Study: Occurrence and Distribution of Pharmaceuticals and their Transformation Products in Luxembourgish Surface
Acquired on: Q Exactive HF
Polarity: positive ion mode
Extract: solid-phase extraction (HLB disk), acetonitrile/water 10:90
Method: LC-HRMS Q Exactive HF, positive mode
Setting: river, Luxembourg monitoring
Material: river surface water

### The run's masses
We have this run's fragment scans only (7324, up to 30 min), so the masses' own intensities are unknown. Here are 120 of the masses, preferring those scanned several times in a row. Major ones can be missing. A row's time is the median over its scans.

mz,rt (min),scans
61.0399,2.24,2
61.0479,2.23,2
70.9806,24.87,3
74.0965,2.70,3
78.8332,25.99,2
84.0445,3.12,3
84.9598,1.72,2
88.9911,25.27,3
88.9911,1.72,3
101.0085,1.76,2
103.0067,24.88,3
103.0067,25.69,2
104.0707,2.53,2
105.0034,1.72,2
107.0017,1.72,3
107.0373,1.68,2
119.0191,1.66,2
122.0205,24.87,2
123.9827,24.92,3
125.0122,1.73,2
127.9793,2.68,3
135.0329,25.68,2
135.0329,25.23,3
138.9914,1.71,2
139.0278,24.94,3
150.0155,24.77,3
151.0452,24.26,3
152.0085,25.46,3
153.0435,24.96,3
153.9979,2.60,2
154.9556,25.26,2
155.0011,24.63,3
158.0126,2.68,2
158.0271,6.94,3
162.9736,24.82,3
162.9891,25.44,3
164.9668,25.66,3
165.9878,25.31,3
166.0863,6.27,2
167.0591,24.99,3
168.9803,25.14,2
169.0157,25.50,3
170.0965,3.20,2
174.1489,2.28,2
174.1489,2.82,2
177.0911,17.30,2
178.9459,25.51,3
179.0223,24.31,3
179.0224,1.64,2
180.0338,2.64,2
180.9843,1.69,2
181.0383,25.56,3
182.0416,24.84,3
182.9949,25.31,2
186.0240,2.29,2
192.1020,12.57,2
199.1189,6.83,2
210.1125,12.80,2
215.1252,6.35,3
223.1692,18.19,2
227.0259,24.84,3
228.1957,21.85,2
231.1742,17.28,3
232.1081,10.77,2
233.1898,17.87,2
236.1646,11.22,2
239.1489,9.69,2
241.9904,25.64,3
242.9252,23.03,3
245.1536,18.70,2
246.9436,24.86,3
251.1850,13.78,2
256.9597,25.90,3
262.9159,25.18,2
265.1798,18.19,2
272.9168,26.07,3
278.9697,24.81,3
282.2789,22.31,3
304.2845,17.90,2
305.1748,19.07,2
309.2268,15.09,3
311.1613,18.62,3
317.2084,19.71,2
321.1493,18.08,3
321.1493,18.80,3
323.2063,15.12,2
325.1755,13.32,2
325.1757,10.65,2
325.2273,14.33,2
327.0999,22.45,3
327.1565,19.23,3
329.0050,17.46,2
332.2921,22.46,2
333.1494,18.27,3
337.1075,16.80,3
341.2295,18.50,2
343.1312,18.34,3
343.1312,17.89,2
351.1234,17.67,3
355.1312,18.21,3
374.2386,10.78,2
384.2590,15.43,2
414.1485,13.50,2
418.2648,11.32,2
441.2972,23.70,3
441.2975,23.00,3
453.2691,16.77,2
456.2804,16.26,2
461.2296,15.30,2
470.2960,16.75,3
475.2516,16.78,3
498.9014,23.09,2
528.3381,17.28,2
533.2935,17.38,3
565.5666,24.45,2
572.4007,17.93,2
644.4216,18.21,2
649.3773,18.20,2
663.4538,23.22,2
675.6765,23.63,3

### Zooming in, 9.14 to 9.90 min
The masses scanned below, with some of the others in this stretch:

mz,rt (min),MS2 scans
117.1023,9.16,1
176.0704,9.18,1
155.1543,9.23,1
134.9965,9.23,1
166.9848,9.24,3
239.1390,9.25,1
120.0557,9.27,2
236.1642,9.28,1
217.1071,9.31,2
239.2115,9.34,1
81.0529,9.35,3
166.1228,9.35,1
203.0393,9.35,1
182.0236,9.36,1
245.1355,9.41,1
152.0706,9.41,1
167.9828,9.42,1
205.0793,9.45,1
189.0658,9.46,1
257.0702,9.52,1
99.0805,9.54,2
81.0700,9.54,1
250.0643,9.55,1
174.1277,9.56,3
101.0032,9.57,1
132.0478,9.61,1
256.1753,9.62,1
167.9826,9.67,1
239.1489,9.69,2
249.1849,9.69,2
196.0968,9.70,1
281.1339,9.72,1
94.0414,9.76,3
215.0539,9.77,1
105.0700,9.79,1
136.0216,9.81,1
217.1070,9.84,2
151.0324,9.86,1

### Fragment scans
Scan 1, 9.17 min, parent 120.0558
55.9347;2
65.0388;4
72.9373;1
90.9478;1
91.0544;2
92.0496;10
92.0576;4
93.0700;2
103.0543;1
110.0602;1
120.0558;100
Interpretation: Ion formula C6H6N3+; adduct and structure open.

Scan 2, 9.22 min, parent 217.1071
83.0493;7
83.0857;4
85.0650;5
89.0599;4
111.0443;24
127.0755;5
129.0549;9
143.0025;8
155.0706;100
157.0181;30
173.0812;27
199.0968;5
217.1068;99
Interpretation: Likely formula C10H16O5 ([M+H]+, ion C10H17O5+).
Ranked candidates: Lactone G (AA-DEG), O=C1CCCCC(=O)OCCOCCO1 as [M+H]+ (21%); bis(2-hydroxyethyl) hexanedioate, O=C(CCCCC(=O)OCCO)OCCO as [M+H-H2O]+ (6%); none of these (73%)
Assigned peaks: 83.0493: C5H7O+; 83.0857: C6H11+; 85.0650: C5H9O+; 89.0599: C4H9O2+; 111.0443: C6H7O2+; 127.0755: C7H11O2+ loss of C3H6O3; 129.0549: C6H9O3+ loss of C4H8O2; 155.0706: C8H11O3+ loss of C2H6O2; 173.0812: C8H13O4+ loss of C2H4O; 199.0968: C10H15O4+ loss of H2O; 217.1068: precursor

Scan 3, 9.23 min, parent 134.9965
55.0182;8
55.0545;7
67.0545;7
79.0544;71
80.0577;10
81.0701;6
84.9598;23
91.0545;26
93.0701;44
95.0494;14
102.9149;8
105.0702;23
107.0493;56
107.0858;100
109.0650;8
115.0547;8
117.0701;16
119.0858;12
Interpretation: Small ions: 55.0182 C3H3O+. Formula: undetermined. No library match.

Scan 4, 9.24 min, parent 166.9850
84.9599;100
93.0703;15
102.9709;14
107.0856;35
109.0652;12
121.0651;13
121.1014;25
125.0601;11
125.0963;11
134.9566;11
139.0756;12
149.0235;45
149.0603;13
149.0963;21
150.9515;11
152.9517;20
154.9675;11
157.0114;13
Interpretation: Formula: undetermined. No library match.

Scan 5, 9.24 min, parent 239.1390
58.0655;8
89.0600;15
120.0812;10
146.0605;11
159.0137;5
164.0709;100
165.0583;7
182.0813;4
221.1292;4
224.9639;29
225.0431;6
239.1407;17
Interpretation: Ion formula probably C12H19N2O3+.
Assigned peaks: 58.0655: C3H8N+; 120.0812: C8H10N+; 146.0605: C9H8NO+; 164.0709: C9H10NO2+ loss of C3H9NO; 182.0813: C9H12NO3+ loss of C3H7N; 221.1292: C12H17N2O2+ loss of H2O; 239.1407: precursor

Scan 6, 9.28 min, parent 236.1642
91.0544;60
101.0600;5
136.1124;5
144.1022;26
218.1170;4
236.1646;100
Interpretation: Likely formula C14H22NO2 ([M]+, ion C14H22NO2+).
Ranked candidates for C14H22NO2 [M]+: C[N+](C)(CCCCC(=O)O)Cc1ccccc1 (in silico) (17%); none of these (83%)
Assigned peaks: 91.0544: C7H7+; 101.0600: C5H9O2+; 136.1124: C9H14N+; 144.1022: C7H14NO2+ loss of C7H8; 236.1646: precursor

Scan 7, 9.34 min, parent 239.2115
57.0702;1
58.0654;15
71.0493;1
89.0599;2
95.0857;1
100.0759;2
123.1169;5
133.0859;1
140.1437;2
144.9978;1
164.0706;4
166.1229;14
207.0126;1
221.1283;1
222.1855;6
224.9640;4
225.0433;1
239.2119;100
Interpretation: Likely formula C14H26N2O ([M+H]+, ion C14H27N2O+).
Ranked candidates for C14H26N2O [M+H]+: 1-(2,2,6,6-tetramethylpiperidin-4-yl)piperidin-2-one, CC1(C)CC(N2CCCCC2=O)CC(C)(C)N1 (42%); 3-methyl-N-(2,2,6,6-tetramethylpiperidin-4-yl)but-2-enamide, CC(C)=CC(=O)NC1CC(C)(C)NC(C)(C)C1 (11%); 2-methyl-N-(2,2,6,6-tetramethylpiperidin-4-yl)but-2-enamide, CC=C(C)C(=O)NC1CC(C)(C)NC(C)(C)C1 (4%); N-(2,2,6,6-tetramethylpiperidin-4-yl)cyclobutanecarboxamide, CC1(C)CC(NC(=O)C2CCC2)CC(C)(C)N1 (3%); none of these (40%)
Assigned peaks: 57.0702: C4H9+; 58.0654: C3H8N+; 71.0493: C4H7O+; 95.0857: C7H11+; 100.0759: C5H10NO+; 123.1169: C9H15+; 140.1437: C9H18N+ loss of C5H9NO; 166.1229: C10H16NO+ loss of C4H11N; 222.1855: C14H24NO+ loss of NH3; 239.2119: precursor

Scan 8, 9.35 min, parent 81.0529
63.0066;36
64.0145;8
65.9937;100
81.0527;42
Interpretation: Ion formula probably C5H6N+. What was isolated is the M+1 isotope of that ion.

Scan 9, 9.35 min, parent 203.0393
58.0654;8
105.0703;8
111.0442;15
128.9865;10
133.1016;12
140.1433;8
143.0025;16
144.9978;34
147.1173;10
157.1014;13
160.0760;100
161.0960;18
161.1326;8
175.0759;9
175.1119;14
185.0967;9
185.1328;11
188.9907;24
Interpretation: Small ions: 111.0442 C6H7O2+, 105.0703 C8H9+. Formula: undetermined. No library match.

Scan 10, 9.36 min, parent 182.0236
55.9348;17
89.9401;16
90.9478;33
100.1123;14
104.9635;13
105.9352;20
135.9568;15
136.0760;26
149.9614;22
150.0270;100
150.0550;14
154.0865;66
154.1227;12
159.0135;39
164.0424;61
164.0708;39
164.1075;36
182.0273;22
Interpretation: Probably not a sample metabolite as such: iron adduct ion, FeC4H14O4+. A better scan would help confirm this.

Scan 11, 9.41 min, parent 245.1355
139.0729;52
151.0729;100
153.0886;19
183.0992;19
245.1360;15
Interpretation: Ion formula probably C8H17N6O3+. Class: Organooxygen compounds.
Assigned peaks: 183.0992: C6H11N6O+ loss of C2H6O2; 245.1360: precursor

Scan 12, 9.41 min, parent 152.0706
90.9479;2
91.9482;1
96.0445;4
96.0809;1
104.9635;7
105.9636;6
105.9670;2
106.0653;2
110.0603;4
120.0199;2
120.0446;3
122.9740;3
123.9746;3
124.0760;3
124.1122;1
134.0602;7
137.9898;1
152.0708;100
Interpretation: Ion formula C8H10NO2+; adduct and structure open.

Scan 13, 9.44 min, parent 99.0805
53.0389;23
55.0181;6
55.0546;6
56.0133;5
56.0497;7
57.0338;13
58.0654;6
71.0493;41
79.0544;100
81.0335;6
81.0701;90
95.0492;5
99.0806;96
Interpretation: Likely formula C6H10O ([M+H]+, ion C6H11O+).
Ranked candidates for C6H10O [M+H]+: Methylpentynol, C#CC(C)(O)CC (17%); Cyclohexanone, O=C1CCCCC1 (6%); 1-cyclobutylethanone, CC(=O)C1CCC1 (5%); none of these (72%)
Assigned peaks: 53.0389: C4H5+ loss of C2H6O; 55.0181: C3H3O+ loss of C3H8; 55.0546: C4H7+ loss of C2H4O; 57.0338: C3H5O+ loss of C3H6; 71.0493: C4H7O+ loss of C2H4; 81.0701: C6H9+ loss of H2O; 99.0806: precursor

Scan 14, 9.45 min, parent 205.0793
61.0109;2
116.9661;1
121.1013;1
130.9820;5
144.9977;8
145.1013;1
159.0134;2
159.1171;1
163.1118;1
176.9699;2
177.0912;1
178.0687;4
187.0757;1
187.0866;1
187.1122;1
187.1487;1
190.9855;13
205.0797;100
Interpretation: Neutral losses: HCN to 178.0687. Small ions: 145.1013 C11H13+. Formula: undetermined. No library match.

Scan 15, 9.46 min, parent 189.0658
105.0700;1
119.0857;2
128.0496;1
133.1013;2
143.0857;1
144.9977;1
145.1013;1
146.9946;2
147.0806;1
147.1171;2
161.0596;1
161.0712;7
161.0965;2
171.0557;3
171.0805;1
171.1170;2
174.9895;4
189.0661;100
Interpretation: Ion formula probably C10H9N2O2+.

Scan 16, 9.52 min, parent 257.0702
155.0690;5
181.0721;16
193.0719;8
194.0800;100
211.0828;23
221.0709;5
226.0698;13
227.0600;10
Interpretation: Likely 1,3-dimethyl-7-(methylsulfinylmethyl)purine-2,6-dione, Cn1c(=O)c2c(ncn2C[S+](C)[O-])n(C)c1=O (C9H12N4O3S, [M+H]+). Class: Imidazopyrimidines.
Ranked candidates for C9H12N4O3S [M+H]+: 1,3-dimethyl-7-(methylsulfinylmethyl)purine-2,6-dione, Cn1c(=O)c2c(ncn2C[S+](C)[O-])n(C)c1=O (73%); none of these (27%)
Assigned peaks: 181.0721: C7H9N4O2+ (*n1cnc2c1c(=O)n(C)c(=O)n2C); 193.0719: C8H9N4O2+ (*Cn1cnc2c1c(=O)n(C)c(=O)n2C); 194.0800: C8H10N4O2+•; 211.0828: C8H11N4O3+ loss of CH2S; 227.0600: C8H11N4O2S+ loss of CH2O

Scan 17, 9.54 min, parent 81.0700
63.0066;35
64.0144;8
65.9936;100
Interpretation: Ion formula C6H9+; adduct and structure open. Another ion of the same compound would help confirm this.

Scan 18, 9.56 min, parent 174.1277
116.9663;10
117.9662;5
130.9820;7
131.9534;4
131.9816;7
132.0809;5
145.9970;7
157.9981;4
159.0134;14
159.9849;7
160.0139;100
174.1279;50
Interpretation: Ion formula probably C12H16N+. Another ion of the same compound would help confirm this. Much of the strong signal is not assigned to this ion.

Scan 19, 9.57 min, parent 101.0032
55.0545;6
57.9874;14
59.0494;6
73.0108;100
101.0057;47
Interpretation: Ion formula C2H6NaOS+; adduct and structure open. Another ion of the same compound would help confirm this.

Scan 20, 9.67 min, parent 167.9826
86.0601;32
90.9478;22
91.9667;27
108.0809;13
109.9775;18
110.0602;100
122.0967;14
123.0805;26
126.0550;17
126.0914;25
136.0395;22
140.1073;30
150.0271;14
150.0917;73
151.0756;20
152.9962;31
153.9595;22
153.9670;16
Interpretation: Formula: undetermined. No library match.

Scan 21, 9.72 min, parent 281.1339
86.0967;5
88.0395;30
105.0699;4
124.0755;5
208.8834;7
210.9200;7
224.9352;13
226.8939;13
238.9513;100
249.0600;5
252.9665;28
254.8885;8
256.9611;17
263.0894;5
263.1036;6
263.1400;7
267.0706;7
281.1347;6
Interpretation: Ion formula C10H21N2O7+; adduct and structure open. A better scan would help confirm this. Much of the strong signal is not assigned to this ion.

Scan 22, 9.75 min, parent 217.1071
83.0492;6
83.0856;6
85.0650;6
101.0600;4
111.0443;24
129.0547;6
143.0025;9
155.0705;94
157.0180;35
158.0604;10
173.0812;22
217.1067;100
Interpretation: Likely formula C10H16O5 ([M+H]+, ion C10H17O5+).
Ranked candidates: Lactone G (AA-DEG), O=C1CCCCC(=O)OCCOCCO1 as [M+H]+ (21%); bis(2-hydroxyethyl) hexanedioate, O=C(CCCCC(=O)OCCO)OCCO as [M+H-H2O]+ (6%); none of these (73%)
Assigned peaks: 83.0492: C5H7O+; 83.0856: C6H11+; 85.0650: C5H9O+; 101.0600: C5H9O2+; 111.0443: C6H7O2+; 129.0547: C6H9O3+ loss of C4H8O2; 155.0705: C8H11O3+ loss of C2H6O2; 173.0812: C8H13O4+ loss of C2H4O; 217.1067: precursor

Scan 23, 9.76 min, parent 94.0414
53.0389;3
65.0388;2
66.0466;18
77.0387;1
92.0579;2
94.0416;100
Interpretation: Neutral losses: CO to 66.0466. Small ions: 77.0387 C6H5+, 65.0388 C5H5+, 53.0389 C4H5+. Formula: undetermined. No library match.

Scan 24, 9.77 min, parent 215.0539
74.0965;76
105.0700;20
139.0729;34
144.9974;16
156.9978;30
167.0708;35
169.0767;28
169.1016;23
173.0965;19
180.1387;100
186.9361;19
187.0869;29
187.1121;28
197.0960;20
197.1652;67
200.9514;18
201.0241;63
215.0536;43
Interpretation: Small ions: 167.0708 C9H11O3+. Formula: undetermined. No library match.

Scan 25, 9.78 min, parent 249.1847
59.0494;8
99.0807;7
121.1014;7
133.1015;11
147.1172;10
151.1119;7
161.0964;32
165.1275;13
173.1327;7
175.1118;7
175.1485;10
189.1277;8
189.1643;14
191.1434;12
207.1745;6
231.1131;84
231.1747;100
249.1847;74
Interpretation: Likely formula C16H24O2 ([M+H]+, ion C16H25O2+).
Assigned peaks: 59.0494: C3H7O+; 99.0807: C6H11O+; 121.1014: C9H13+; 133.1015: C10H13+; 147.1172: C11H15+; 151.1119: C10H15O+ loss of C6H10O; 161.0964: C11H13O+ loss of C5H12O; 165.1275: C11H17O+ loss of C5H8O; 173.1327: C13H17+ loss of C3H8O2; 175.1118: C12H15O+ loss of C4H10O; 175.1485: C13H19+ loss of C3H6O2; 189.1277: C13H17O+ loss of C3H8O; 189.1643: C14H21+ loss of C2H4O2; 191.1434: C13H19O+ loss of C3H6O; 207.1745: C14H23O+ loss of C2H2O; 231.1747: C16H23O+ loss of H2O; 249.1847: precursor

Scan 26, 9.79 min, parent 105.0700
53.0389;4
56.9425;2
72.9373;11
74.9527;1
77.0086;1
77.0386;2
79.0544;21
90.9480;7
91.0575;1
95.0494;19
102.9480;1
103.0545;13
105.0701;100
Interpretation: Ion formula C8H9+; adduct and structure open.

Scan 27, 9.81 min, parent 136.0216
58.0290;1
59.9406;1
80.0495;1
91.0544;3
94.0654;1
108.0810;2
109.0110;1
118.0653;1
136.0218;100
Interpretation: Ion formula probably C7H6NS+.

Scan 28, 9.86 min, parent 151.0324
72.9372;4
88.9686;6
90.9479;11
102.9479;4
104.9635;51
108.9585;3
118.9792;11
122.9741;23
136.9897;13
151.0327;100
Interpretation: Reads as inorganic or metal-containing ion.

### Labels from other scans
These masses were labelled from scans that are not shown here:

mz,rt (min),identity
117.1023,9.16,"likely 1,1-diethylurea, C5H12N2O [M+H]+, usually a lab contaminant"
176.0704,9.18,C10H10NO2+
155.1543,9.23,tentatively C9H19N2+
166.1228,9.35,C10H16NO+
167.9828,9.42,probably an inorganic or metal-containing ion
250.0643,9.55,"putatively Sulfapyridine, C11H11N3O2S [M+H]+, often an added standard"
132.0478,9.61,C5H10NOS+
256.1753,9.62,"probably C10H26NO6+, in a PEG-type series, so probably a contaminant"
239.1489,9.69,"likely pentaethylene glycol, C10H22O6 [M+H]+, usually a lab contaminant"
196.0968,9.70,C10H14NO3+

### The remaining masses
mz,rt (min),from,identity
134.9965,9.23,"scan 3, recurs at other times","unassigned (perhaps background, or a peak's tail)"
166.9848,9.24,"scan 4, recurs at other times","unassigned (perhaps background, or a peak's tail)"
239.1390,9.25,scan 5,tentatively C12H19N2O3+
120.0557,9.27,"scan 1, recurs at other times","probably C6H6N3+ (perhaps background, or a peak's tail)"
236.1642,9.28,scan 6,probably C14H22NO2 [M]+
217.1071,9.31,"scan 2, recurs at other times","probably C10H16O5 [M+H]+ (perhaps background, or a peak's tail)"
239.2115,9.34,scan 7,probably C14H26N2O [M+H]+
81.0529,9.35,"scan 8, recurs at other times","perhaps an isotope peak of C5H6N+ (perhaps background, or a peak's tail)"
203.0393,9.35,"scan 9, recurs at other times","unassigned (perhaps background, or a peak's tail)"
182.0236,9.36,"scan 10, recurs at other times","probably an iron adduct ion (perhaps background, or a peak's tail)"
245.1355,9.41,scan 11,tentatively C8H17N6O3+
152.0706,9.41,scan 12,probably C8H10NO2+
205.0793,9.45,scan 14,unassigned
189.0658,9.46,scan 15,tentatively C10H9N2O2+
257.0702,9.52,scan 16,"likely 1,3-dimethyl-7-(methylsulfinylmethyl)purine-2,6-dione, C9H12N4O3S [M+H]+"
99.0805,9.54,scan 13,probably C6H10O [M+H]+
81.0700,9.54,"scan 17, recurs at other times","probably C6H9+ (perhaps background, or a peak's tail)"
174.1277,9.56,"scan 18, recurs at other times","tentatively C12H16N+ (the spectrum may be mixed) (perhaps background, or a peak's tail)"
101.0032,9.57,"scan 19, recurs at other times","probably C2H6NaOS+ (perhaps background, or a peak's tail)"
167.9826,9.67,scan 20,unassigned
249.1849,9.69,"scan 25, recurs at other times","probably C16H24O2 [M+H]+ (perhaps background, or a peak's tail)"
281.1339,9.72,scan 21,probably C10H21N2O7+ (the spectrum may be mixed)
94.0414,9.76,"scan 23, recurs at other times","unassigned (perhaps background, or a peak's tail)"
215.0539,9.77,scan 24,unassigned
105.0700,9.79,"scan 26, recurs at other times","probably C8H9+ (perhaps background, or a peak's tail)"
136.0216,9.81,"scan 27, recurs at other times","tentatively C7H6NS+ (perhaps background, or a peak's tail)"
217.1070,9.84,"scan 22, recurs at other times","probably C10H16O5 [M+H]+ (perhaps background, or a peak's tail)"
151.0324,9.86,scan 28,probably an inorganic or metal-containing ion